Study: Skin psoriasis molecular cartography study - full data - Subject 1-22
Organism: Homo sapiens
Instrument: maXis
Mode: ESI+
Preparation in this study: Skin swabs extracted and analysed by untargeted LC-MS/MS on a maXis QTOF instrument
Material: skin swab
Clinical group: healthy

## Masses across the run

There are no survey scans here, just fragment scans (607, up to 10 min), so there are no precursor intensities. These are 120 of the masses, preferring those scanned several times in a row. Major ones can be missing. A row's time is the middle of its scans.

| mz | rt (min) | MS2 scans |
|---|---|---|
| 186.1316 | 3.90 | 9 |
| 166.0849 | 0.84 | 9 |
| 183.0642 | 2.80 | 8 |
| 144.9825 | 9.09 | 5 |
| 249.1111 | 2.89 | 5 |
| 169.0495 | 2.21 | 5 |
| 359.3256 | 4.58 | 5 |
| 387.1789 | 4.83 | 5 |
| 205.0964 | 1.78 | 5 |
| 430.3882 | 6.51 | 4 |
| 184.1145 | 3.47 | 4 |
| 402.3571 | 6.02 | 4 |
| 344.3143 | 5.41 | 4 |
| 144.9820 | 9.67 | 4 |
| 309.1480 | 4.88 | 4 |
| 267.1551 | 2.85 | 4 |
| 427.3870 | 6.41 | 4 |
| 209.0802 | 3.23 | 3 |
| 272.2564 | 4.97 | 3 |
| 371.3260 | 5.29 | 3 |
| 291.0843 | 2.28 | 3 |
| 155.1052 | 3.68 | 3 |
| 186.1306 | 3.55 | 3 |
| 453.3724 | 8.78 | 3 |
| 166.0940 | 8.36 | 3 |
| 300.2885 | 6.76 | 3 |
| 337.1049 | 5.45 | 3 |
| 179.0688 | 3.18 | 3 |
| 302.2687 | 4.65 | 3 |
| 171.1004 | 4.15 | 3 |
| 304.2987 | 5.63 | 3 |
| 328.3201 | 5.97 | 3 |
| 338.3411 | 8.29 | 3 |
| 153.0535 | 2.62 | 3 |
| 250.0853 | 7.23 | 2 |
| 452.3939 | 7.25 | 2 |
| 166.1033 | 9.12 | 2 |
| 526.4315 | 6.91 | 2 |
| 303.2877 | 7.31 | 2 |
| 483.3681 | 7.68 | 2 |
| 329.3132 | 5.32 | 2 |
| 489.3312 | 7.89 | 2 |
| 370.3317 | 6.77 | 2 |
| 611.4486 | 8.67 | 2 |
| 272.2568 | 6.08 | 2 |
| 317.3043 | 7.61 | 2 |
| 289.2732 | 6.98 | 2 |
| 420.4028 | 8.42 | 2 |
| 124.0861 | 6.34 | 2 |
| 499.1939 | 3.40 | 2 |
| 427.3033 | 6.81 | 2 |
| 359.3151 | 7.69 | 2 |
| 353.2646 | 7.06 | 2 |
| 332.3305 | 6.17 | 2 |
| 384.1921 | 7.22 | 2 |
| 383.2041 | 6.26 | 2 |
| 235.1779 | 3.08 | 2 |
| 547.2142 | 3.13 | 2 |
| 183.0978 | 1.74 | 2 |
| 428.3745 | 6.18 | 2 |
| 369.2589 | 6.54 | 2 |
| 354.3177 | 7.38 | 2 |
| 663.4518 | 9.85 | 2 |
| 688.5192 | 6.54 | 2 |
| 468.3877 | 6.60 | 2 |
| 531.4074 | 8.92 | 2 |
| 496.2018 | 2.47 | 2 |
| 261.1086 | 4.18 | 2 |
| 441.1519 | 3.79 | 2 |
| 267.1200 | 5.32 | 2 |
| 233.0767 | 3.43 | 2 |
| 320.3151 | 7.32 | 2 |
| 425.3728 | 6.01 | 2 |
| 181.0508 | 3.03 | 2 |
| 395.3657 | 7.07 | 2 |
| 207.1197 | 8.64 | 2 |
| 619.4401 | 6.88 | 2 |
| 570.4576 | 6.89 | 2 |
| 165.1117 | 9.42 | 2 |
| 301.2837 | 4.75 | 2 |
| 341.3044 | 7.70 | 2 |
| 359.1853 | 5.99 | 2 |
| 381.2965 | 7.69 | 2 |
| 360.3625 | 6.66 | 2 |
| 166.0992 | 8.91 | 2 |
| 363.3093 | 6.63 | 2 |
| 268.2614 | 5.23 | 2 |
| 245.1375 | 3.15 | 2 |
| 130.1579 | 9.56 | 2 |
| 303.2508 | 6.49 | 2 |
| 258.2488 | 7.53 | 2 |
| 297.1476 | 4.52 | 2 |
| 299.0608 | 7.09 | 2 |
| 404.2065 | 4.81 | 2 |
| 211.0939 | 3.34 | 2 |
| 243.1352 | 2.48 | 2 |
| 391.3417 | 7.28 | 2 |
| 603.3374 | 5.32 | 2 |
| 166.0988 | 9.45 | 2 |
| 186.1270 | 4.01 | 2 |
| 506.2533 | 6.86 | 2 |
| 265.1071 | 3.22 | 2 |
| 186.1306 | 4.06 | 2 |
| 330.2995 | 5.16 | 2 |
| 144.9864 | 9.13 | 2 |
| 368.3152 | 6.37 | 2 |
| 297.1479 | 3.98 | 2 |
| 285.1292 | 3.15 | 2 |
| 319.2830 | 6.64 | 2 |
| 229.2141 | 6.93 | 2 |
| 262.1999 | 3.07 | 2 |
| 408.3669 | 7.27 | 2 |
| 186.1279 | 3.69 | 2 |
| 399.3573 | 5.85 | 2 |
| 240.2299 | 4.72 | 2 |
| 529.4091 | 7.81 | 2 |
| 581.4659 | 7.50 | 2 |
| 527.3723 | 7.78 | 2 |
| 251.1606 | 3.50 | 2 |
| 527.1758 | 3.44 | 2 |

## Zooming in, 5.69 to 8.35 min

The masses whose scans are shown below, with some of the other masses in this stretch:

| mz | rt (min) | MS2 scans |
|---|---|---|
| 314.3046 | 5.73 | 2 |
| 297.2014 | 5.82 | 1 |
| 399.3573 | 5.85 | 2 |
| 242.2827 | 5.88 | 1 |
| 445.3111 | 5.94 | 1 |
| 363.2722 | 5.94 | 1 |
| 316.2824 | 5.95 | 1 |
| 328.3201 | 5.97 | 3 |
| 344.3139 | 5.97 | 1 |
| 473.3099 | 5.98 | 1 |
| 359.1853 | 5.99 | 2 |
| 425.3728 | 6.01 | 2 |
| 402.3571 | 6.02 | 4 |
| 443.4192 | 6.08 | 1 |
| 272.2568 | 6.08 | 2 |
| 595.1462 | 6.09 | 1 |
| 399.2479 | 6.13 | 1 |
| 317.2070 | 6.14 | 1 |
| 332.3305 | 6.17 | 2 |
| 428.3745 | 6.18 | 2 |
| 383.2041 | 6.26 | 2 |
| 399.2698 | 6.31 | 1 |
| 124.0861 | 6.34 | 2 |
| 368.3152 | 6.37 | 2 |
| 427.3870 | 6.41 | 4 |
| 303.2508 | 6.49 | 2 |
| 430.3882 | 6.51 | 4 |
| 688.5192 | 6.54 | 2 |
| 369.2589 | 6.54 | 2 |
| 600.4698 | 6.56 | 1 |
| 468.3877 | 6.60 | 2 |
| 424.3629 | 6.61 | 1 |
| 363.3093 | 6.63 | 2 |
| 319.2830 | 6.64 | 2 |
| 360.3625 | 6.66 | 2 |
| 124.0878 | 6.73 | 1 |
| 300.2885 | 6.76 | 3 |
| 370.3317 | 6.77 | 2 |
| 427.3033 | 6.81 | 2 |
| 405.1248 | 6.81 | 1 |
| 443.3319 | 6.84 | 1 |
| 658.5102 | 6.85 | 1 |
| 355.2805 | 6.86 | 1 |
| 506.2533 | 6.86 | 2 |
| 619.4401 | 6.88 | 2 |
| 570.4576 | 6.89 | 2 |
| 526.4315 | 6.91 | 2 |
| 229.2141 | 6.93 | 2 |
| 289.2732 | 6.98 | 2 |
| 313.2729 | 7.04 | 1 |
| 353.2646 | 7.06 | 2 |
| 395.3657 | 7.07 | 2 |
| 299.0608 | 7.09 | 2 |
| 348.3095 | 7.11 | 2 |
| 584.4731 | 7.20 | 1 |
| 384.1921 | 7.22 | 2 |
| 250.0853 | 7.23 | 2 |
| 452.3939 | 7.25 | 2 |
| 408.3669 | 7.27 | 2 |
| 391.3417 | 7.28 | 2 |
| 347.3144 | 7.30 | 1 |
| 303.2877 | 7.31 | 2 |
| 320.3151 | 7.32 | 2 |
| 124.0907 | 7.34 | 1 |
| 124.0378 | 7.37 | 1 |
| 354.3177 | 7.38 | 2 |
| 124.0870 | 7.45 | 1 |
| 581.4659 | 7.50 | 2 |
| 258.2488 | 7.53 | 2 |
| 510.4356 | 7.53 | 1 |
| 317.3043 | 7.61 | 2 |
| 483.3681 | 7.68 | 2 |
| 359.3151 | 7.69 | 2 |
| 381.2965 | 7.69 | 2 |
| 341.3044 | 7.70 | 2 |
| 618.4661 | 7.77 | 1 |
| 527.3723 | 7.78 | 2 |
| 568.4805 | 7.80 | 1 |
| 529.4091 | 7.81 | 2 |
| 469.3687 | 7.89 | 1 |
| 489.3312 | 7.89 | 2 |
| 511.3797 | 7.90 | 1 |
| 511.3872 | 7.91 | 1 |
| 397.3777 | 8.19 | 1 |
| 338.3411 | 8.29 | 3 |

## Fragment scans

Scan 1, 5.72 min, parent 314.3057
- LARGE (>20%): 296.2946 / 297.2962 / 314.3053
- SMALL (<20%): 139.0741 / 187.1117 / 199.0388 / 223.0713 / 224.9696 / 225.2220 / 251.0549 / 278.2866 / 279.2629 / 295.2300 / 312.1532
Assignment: C19H40NO2+; most likely C19H39NO2 as [M+H]+. No structure assigned.

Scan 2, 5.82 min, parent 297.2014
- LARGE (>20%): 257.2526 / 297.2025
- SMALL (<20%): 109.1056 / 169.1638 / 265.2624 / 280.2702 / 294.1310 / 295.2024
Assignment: Tentative composition C15H30NaO4+. This ion alone may not settle the call.

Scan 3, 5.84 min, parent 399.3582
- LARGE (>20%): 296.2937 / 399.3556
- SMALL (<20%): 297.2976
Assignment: Likely pendecamaine, CCCCCCCCCCCCCCCC(=O)NCCC[N+](C)(C)CC(=O)[O-] or a close isomer (C23H46N2O3, [M+H]+). Estimated probability 0.80.
Fragment ions: 296.2937 C19H38NO+; 399.3556 C23H47N2O3+ (precursor)

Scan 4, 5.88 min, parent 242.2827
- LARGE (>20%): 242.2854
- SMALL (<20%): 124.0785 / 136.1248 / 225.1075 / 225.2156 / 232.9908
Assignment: Tentative composition C16H36N+.

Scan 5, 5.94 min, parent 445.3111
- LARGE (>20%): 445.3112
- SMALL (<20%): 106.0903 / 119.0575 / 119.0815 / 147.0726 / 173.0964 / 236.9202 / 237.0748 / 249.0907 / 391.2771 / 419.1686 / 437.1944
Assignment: Tentative composition C22H46NaO7+. This ion alone may not settle the call.

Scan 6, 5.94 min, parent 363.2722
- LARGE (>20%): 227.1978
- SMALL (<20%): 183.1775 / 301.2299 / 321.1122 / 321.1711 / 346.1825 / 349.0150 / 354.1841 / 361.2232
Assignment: Tentative composition C19H39O6+. A better scan would help confirm this. Some main peaks are unassigned, so the spectrum may be mixed.

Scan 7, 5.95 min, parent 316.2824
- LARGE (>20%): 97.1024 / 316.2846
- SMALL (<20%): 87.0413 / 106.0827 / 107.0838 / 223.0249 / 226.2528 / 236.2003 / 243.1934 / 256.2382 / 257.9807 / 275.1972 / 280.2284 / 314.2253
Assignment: Tentative composition C18H38NO3+. A better scan would help confirm this.

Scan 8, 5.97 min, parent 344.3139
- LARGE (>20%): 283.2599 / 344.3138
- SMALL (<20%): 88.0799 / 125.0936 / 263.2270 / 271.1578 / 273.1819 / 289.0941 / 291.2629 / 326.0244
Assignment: Ion formula C20H42NO3+; adduct and structure open. A better scan would help confirm this.

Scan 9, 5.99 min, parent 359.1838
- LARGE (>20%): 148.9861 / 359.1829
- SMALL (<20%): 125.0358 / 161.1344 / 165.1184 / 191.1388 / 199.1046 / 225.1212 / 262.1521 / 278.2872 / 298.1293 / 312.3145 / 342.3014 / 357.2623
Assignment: Tentative composition C16H32NaO5S+. A better scan would help confirm this. Some main peaks are unassigned, so the spectrum may be mixed.

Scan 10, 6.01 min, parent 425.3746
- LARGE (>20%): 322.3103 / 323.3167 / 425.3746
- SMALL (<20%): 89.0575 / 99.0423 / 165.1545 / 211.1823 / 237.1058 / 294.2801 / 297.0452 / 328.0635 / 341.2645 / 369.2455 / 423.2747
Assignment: Tentative composition C25H49N2O3+. Estimated probability 0.58. Likely class: Carboxylic acids and derivatives.
Ranked candidates: CCCCCCCCC=CCCCCCCCC(=O)NCCC[N+](C)(C)CC(=O)[O-] as [M+H]+ (0.43); CCCCCCCCC=CCCCCCCCC(=O)NCCC[N+](C)(C)CC(=O)O as [M]+ (0.05); something else (0.52)
Fragment ions: 294.2801 C19H36NO+; 322.3103 C21H40NO+; 425.3746 C25H49N2O3+ (precursor)

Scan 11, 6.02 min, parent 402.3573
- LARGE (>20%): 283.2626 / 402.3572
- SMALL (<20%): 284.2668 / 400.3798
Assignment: Ion formula C23H48NO4+; adduct and structure open. A better scan would help confirm this. Estimated probability 0.92.
Fragment ions: 283.2626 C18H35O2+; 402.3572 C23H48NO4+ (precursor)

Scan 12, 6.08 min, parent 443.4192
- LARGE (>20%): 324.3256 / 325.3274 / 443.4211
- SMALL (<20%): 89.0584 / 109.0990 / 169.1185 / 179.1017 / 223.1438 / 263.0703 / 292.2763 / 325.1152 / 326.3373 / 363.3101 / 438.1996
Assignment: Tentative composition C26H55N2O3+. Estimated probability 0.58.
Ranked candidates for C26H55N2O3 [M]+: CCCCCCCCCCCCCCCCCC(=O)NCCC[N+](C)(C)CC(O)CO (0.06); CC(C)CCCCCCCCCCCCCCC(=O)NCCC[N+](C)(C)CC(O)CO (0.04); something else (0.90)
Fragment ions: 324.3256 C21H42NO+; 443.4211 C26H55N2O3+ (precursor)

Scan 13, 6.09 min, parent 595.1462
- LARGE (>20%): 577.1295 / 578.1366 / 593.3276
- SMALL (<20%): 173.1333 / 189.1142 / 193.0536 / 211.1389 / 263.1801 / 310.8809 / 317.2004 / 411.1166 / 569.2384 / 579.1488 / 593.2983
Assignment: Tentative composition C30H27O13+. A better scan would help confirm this.

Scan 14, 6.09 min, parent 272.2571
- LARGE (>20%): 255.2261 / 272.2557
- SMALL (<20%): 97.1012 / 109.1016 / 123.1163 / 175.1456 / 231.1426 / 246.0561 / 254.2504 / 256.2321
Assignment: Ion formula C16H34NO2+; adduct and structure open.

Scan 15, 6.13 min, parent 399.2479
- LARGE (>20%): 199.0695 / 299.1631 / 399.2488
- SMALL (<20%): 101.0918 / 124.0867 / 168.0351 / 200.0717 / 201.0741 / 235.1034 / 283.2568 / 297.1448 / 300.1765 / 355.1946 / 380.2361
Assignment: Ion formula C18H40O7P+; adduct and structure open. A better scan would help confirm this.

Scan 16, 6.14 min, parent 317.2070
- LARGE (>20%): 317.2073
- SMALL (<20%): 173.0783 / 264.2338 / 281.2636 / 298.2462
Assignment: Tentative composition C18H30NaO3+. This ion alone may not settle the call.

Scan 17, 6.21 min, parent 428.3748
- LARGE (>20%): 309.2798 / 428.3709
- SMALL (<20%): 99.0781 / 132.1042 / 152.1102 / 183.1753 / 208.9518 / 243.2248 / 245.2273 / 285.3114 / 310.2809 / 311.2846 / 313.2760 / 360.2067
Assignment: Ion formula C25H50NO4+; adduct and structure open. A better scan would help confirm this. Estimated probability 0.97.
Fragment ions: 183.1753 C12H23O+; 309.2798 C20H37O2+; 428.3709 C25H50NO4+ (precursor)

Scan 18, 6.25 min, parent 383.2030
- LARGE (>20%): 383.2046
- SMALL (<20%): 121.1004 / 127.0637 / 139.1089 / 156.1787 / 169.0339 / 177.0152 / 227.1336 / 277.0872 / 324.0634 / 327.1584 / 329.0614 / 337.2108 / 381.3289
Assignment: Ion formula C18H32NaO7+; adduct and structure open. A better scan would help confirm this.

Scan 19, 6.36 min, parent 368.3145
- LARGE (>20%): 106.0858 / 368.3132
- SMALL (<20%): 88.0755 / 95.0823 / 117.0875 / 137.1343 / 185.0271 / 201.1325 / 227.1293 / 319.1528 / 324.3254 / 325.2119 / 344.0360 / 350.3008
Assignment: A weak lead: FA 18:2 amide of diethanolamine, C22H41NO3, [M+H]+.

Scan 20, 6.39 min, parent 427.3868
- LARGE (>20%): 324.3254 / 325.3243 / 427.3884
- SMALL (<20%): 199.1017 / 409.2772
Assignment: Tentative composition C25H51N2O3+. A better scan would help confirm this. Estimated probability 0.89.
Ranked candidates for C25H50N2O3 [M+H]+: carboxymethyl-dimethyl-[3-(octadecanoylamino)propyl]azanium, CCCCCCCCCCCCCCCCCC(=O)NCCC[N+](C)(C)CC(=O)[O-] (0.35); CC(C)CCCCCCCCCCCCCCC(=O)NCCC[N+](C)(C)CC(=O)[O-] (0.06); something else (0.59)
Fragment ions: 324.3254 C21H42NO+; 427.3884 C25H51N2O3+ (precursor)

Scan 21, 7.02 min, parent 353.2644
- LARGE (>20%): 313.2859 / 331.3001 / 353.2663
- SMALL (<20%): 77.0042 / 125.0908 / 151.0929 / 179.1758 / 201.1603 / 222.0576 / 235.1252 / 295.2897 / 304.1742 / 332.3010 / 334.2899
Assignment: Ion formula C19H38NaO4+; adduct and structure open. This ion alone may not settle the call.

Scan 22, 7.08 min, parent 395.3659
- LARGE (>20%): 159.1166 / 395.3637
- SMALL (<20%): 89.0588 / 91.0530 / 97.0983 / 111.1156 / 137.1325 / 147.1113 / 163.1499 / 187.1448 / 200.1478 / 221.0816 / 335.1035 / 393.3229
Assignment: Tentative composition C29H47+. A better scan would help confirm this.

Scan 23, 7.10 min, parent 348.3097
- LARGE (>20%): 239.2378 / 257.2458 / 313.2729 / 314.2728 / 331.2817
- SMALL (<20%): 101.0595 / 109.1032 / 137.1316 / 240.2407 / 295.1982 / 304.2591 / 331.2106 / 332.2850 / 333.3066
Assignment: Probably MG 16:0, C19H38O4, as [M+NH4]+. Estimated probability 0.75.
Fragment ions: 101.0595 C5H9O2+; 137.1316 C10H17+; 239.2378 C16H31O+; 257.2458 C16H33O2+ (loss of C3H9NO2); 313.2729 C19H37O3+ (loss of H2O + NH3); 331.2817 C19H39O4+ (loss of NH3)

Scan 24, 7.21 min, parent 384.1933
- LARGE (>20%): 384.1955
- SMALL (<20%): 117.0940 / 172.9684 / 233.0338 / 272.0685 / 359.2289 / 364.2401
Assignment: Ion formula C24H27NNaO2+; adduct and structure open. This ion alone may not settle the call.

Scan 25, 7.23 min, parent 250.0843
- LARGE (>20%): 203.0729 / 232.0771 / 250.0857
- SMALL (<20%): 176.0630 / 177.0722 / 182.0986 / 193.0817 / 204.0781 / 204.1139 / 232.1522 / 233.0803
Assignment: C16H12NO2+; most likely C16H11NO2 as [M+H]+. No structure assigned. A better scan would help confirm this. Estimated probability 0.86.
Fragment ions: 176.0630 C14H8+•; 203.0729 C15H9N+•; 232.0771 C16H10NO+ (loss of H2O); 250.0857 C16H12NO2+ (precursor)

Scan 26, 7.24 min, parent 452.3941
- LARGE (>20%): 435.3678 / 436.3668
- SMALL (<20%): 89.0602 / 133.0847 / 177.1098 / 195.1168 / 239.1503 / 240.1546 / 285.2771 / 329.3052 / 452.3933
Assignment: [M+NH4]+ of C24H50O6; a weak lead is CCCCCCCCCCCCCCOCCOCCOCCOCCOCCO or something close to it. Estimated probability 0.65. Likely class: Organooxygen compounds.
Fragment ions: 239.1503 C10H23O6+; 435.3678 C24H51O6+ (loss of NH3); 452.3933 C24H54NO6+ (precursor)

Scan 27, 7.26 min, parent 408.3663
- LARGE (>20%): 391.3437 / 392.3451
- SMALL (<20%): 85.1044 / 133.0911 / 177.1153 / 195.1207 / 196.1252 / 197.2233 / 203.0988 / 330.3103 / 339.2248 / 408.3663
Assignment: C22H50NO5+; most likely C22H46O5 as [M+NH4]+. No structure assigned. A better scan would help confirm this. Estimated probability 0.74.
Ranked candidates for C22H46O5 [M+NH4]+: 2-[2-[2-(2-tetradecoxyethoxy)ethoxy]ethoxy]ethanol, CCCCCCCCCCCCCCOCCOCCOCCOCCO (0.33); something else (0.67)
Fragment ions: 391.3437 C22H47O5+ (loss of NH3); 408.3663 C22H50NO5+ (precursor)

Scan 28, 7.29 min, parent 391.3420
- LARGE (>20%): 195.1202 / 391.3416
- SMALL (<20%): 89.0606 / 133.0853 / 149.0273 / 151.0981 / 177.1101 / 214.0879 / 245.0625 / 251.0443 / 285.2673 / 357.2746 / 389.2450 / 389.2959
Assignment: Comes out with scan 27, and the two masses fit one molecule, C22H46O5, as [M+NH4]+ there and [M+H]+ here. So this ion is probably C22H47O5+.

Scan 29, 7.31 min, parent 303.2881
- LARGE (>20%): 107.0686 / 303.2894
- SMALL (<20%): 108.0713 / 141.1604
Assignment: Tentative composition C18H39O3+. A better scan would help confirm this. Some main peaks are unassigned, so the spectrum may be mixed.

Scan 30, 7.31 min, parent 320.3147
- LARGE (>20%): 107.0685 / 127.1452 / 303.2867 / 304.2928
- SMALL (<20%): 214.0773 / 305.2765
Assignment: Tentative composition C18H42NO3+. A better scan would help confirm this. Some main peaks are unassigned, so the spectrum may be mixed.

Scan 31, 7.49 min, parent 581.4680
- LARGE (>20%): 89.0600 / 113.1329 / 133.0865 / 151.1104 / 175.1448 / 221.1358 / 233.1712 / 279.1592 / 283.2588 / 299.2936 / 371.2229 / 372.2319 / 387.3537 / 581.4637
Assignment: By mass alone: 133.0865 C6H13O3+, 113.1329 C8H17+, 89.0600 C4H9O2+. Commonly read as 133.0865 (polyethylene glycol unit), 89.0600 (polyethylene glycol unit), though other structures fit.

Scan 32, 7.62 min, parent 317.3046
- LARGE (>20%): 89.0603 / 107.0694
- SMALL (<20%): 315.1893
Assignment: Tentative composition C19H41O3+. Estimated probability 0.84.
Fragment ions: 107.0694 C4H11O3+

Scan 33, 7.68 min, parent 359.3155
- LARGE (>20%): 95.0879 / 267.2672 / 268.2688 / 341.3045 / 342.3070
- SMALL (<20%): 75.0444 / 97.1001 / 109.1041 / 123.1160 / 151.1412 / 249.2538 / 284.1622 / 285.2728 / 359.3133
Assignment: A weak lead: MG 18:0, C21H42O4, [M+H]+. A better scan would help confirm this. Estimated probability 0.67.
Fragment ions: 75.0444 C3H7O2+; 97.1001 C7H13+; 123.1160 C9H15+; 267.2672 C18H35O+ (loss of C3H8O3); 341.3045 C21H41O3+ (loss of H2O); 359.3133 C21H43O4+ (precursor)

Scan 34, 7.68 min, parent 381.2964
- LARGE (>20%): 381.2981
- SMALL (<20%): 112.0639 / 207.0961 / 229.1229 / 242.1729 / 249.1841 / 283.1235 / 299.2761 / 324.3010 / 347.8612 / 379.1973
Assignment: Appears at about the same time as scan 33, and together they fit one molecule, C21H42O4, as [M+H]+ there and [M+Na]+ here. That would make the ion C21H42NaO4+.

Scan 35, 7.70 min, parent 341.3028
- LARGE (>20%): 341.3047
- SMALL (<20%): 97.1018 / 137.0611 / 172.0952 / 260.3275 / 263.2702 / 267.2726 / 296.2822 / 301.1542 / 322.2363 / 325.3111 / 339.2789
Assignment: Tentative composition C21H41O3+. A better scan would help confirm this.

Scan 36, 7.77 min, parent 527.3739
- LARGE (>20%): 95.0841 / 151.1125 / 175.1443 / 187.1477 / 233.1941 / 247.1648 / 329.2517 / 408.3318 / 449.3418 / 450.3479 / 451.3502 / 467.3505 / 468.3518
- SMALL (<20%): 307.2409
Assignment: Tentative composition C33H51O5+. A better scan would help confirm this. Some main peaks are unassigned, so the spectrum may be mixed.

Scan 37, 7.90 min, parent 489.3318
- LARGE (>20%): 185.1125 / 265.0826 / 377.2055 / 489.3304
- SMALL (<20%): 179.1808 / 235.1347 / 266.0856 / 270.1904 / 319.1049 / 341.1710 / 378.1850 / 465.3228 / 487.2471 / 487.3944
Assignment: Tentative composition C31H46NaO3+. This ion alone may not settle the call. Estimated probability 0.61.
Fragment ions: 265.0826 C15H14NaO3+; 377.2055 C23H30NaO3+; 489.3304 C31H46NaO3+ (precursor)

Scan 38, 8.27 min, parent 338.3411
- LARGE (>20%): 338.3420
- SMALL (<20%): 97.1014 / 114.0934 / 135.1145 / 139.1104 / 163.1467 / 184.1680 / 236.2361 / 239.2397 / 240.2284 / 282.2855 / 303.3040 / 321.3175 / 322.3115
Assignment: Ion formula C22H44NO+; adduct and structure open.

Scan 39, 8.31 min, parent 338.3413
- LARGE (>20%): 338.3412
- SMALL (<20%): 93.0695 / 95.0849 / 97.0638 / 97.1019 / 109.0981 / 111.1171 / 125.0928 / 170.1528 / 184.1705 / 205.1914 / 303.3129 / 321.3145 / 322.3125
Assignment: A weak lead: FA 22:1 amide, C22H43NO, [M+H]+. Estimated probability 0.68.
Fragment ions: 93.0695 C7H9+; 95.0849 C7H11+; 97.0638 C6H9O+; 97.1019 C7H13+; 111.1171 C8H15+; 170.1528 C10H20NO+; 184.1705 C11H22NO+; 321.3145 C22H41O+ (loss of NH3); 322.3125 C21H40NO+ (loss of CH4); 338.3412 C22H44NO+ (precursor)

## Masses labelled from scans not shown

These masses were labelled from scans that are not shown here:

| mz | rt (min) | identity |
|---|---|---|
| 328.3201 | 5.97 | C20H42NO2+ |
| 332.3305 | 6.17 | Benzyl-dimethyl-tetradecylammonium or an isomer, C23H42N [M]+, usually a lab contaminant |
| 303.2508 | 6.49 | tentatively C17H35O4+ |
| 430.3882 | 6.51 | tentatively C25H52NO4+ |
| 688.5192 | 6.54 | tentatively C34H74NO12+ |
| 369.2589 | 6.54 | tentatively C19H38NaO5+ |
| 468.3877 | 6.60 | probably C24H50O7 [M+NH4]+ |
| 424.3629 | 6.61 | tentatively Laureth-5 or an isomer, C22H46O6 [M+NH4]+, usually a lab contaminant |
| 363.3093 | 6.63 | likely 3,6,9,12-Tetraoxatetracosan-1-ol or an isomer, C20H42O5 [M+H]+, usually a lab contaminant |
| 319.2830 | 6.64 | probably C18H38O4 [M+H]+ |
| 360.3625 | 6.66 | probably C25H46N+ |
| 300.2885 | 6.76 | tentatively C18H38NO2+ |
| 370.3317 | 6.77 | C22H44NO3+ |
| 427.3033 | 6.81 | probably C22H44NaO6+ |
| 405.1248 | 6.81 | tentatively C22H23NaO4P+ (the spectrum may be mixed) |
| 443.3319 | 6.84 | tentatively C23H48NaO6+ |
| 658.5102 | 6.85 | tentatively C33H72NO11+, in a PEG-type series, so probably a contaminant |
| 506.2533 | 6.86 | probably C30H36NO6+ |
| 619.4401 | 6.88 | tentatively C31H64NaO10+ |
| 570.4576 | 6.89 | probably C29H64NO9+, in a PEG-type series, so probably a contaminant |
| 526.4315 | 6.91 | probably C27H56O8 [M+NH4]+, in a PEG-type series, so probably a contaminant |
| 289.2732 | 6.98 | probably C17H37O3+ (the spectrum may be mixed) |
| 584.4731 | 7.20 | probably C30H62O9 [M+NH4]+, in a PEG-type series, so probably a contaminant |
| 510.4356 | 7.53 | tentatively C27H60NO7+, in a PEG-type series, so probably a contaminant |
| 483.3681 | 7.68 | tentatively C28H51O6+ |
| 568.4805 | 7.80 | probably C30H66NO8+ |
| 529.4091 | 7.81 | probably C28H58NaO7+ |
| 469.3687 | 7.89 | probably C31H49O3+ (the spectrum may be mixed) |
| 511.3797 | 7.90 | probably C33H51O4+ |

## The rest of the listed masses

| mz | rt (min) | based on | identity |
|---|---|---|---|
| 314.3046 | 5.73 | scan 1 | probably C19H39NO2 [M+H]+ |
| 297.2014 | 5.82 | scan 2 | tentatively C15H30NaO4+ |
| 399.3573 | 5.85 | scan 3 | likely pendecamaine or an isomer, C23H46N2O3 [M+H]+, usually a lab contaminant |
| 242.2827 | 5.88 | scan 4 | tentatively C16H36N+ |
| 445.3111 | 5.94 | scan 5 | tentatively C22H46NaO7+ |
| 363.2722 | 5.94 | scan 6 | tentatively C19H39O6+ (the spectrum may be mixed) |
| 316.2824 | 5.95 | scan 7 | tentatively C18H38NO3+ |
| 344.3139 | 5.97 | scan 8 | probably C20H42NO3+ |
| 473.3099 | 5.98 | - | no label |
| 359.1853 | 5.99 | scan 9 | tentatively C16H32NaO5S+ (the spectrum may be mixed) |
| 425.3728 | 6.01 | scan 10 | tentatively C25H49N2O3+ |
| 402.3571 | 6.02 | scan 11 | probably C23H48NO4+ |
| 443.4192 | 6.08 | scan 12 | tentatively C26H55N2O3+ |
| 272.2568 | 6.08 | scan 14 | probably C16H34NO2+ |
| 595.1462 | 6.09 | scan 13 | tentatively C30H27O13+ |
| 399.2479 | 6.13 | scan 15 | probably C18H40O7P+ |
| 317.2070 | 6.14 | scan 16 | tentatively C18H30NaO3+ |
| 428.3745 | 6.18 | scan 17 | probably C25H50NO4+ |
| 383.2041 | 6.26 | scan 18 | probably C18H32NaO7+ |
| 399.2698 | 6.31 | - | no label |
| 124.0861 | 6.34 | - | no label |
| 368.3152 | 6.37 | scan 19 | tentatively FA 18:2 amide of diethanolamine, C22H41NO3 [M+H]+, usually a lab contaminant |
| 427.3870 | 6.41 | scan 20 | tentatively C25H51N2O3+ |
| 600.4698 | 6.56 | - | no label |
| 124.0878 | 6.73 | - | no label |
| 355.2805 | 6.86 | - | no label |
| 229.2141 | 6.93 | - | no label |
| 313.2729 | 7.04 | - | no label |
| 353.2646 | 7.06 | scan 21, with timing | probably [M+Na]+ of the molecule that gives 348.3095 (likely MG 16:0) |
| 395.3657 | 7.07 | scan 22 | tentatively C29H47+ |
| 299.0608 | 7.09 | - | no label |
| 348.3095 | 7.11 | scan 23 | likely MG 16:0, C19H38O4 [M+NH4]+ |
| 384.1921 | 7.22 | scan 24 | probably C24H27NNaO2+ |
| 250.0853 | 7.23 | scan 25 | probably C16H11NO2 [M+H]+ |
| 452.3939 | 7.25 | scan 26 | tentatively CCCCCCCCCCCCCCOCCOCCOCCOCCOCCO or an isomer, C24H50O6 [M+NH4]+, usually a lab contaminant |
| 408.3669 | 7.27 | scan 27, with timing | probably [M+NH4]+ of the molecule that gives 391.3417 (C22H46O5), in a PEG-type series, so probably a contaminant |
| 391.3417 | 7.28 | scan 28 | probably C22H46O5 [M+H]+, in a PEG-type series, so probably a contaminant |
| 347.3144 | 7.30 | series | probably a PEG-type polymer or detergent, one of a series with steps of C2H4O |
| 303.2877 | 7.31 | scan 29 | tentatively C18H39O3+ (the spectrum may be mixed), in a PEG-type series, so probably a contaminant |
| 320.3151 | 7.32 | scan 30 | tentatively C18H42NO3+ (the spectrum may be mixed), in a PEG-type series, so probably a contaminant |
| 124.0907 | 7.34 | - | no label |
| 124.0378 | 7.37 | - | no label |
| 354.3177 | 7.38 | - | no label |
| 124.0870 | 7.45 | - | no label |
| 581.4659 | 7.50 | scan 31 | no label |
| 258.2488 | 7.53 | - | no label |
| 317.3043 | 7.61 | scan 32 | tentatively C19H41O3+ |
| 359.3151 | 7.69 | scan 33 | tentatively MG 18:0, C21H42O4 [M+H]+ |
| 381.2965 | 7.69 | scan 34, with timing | probably [M+Na]+ of the molecule that gives 359.3151 (tentatively MG 18:0) |
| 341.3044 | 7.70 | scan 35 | tentatively C21H41O3+ |
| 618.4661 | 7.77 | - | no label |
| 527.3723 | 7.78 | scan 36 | tentatively C33H51O5+ (the spectrum may be mixed) |
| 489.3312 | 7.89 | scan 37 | tentatively C31H46NaO3+ |
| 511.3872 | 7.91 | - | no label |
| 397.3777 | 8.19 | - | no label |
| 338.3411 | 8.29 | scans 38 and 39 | tentatively FA 22:1 amide, C22H43NO [M+H]+, usually a lab contaminant |

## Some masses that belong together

- At 7.11 min, 2 masses probably come from one molecule, likely MG 16:0 (C19H38O4): 348.3095 [M+NH4]+ and 353.2646 [M+Na]+.
- At 7.28 min, 2 masses probably come from one molecule, C22H46O5, in a PEG-type series, so probably a contaminant: 391.3417 [M+H]+ and 408.3669 [M+NH4]+.
- At 7.69 min, 2 masses probably come from one molecule, tentatively MG 18:0 (C21H42O4): 359.3151 [M+H]+ and 381.2965 [M+Na]+.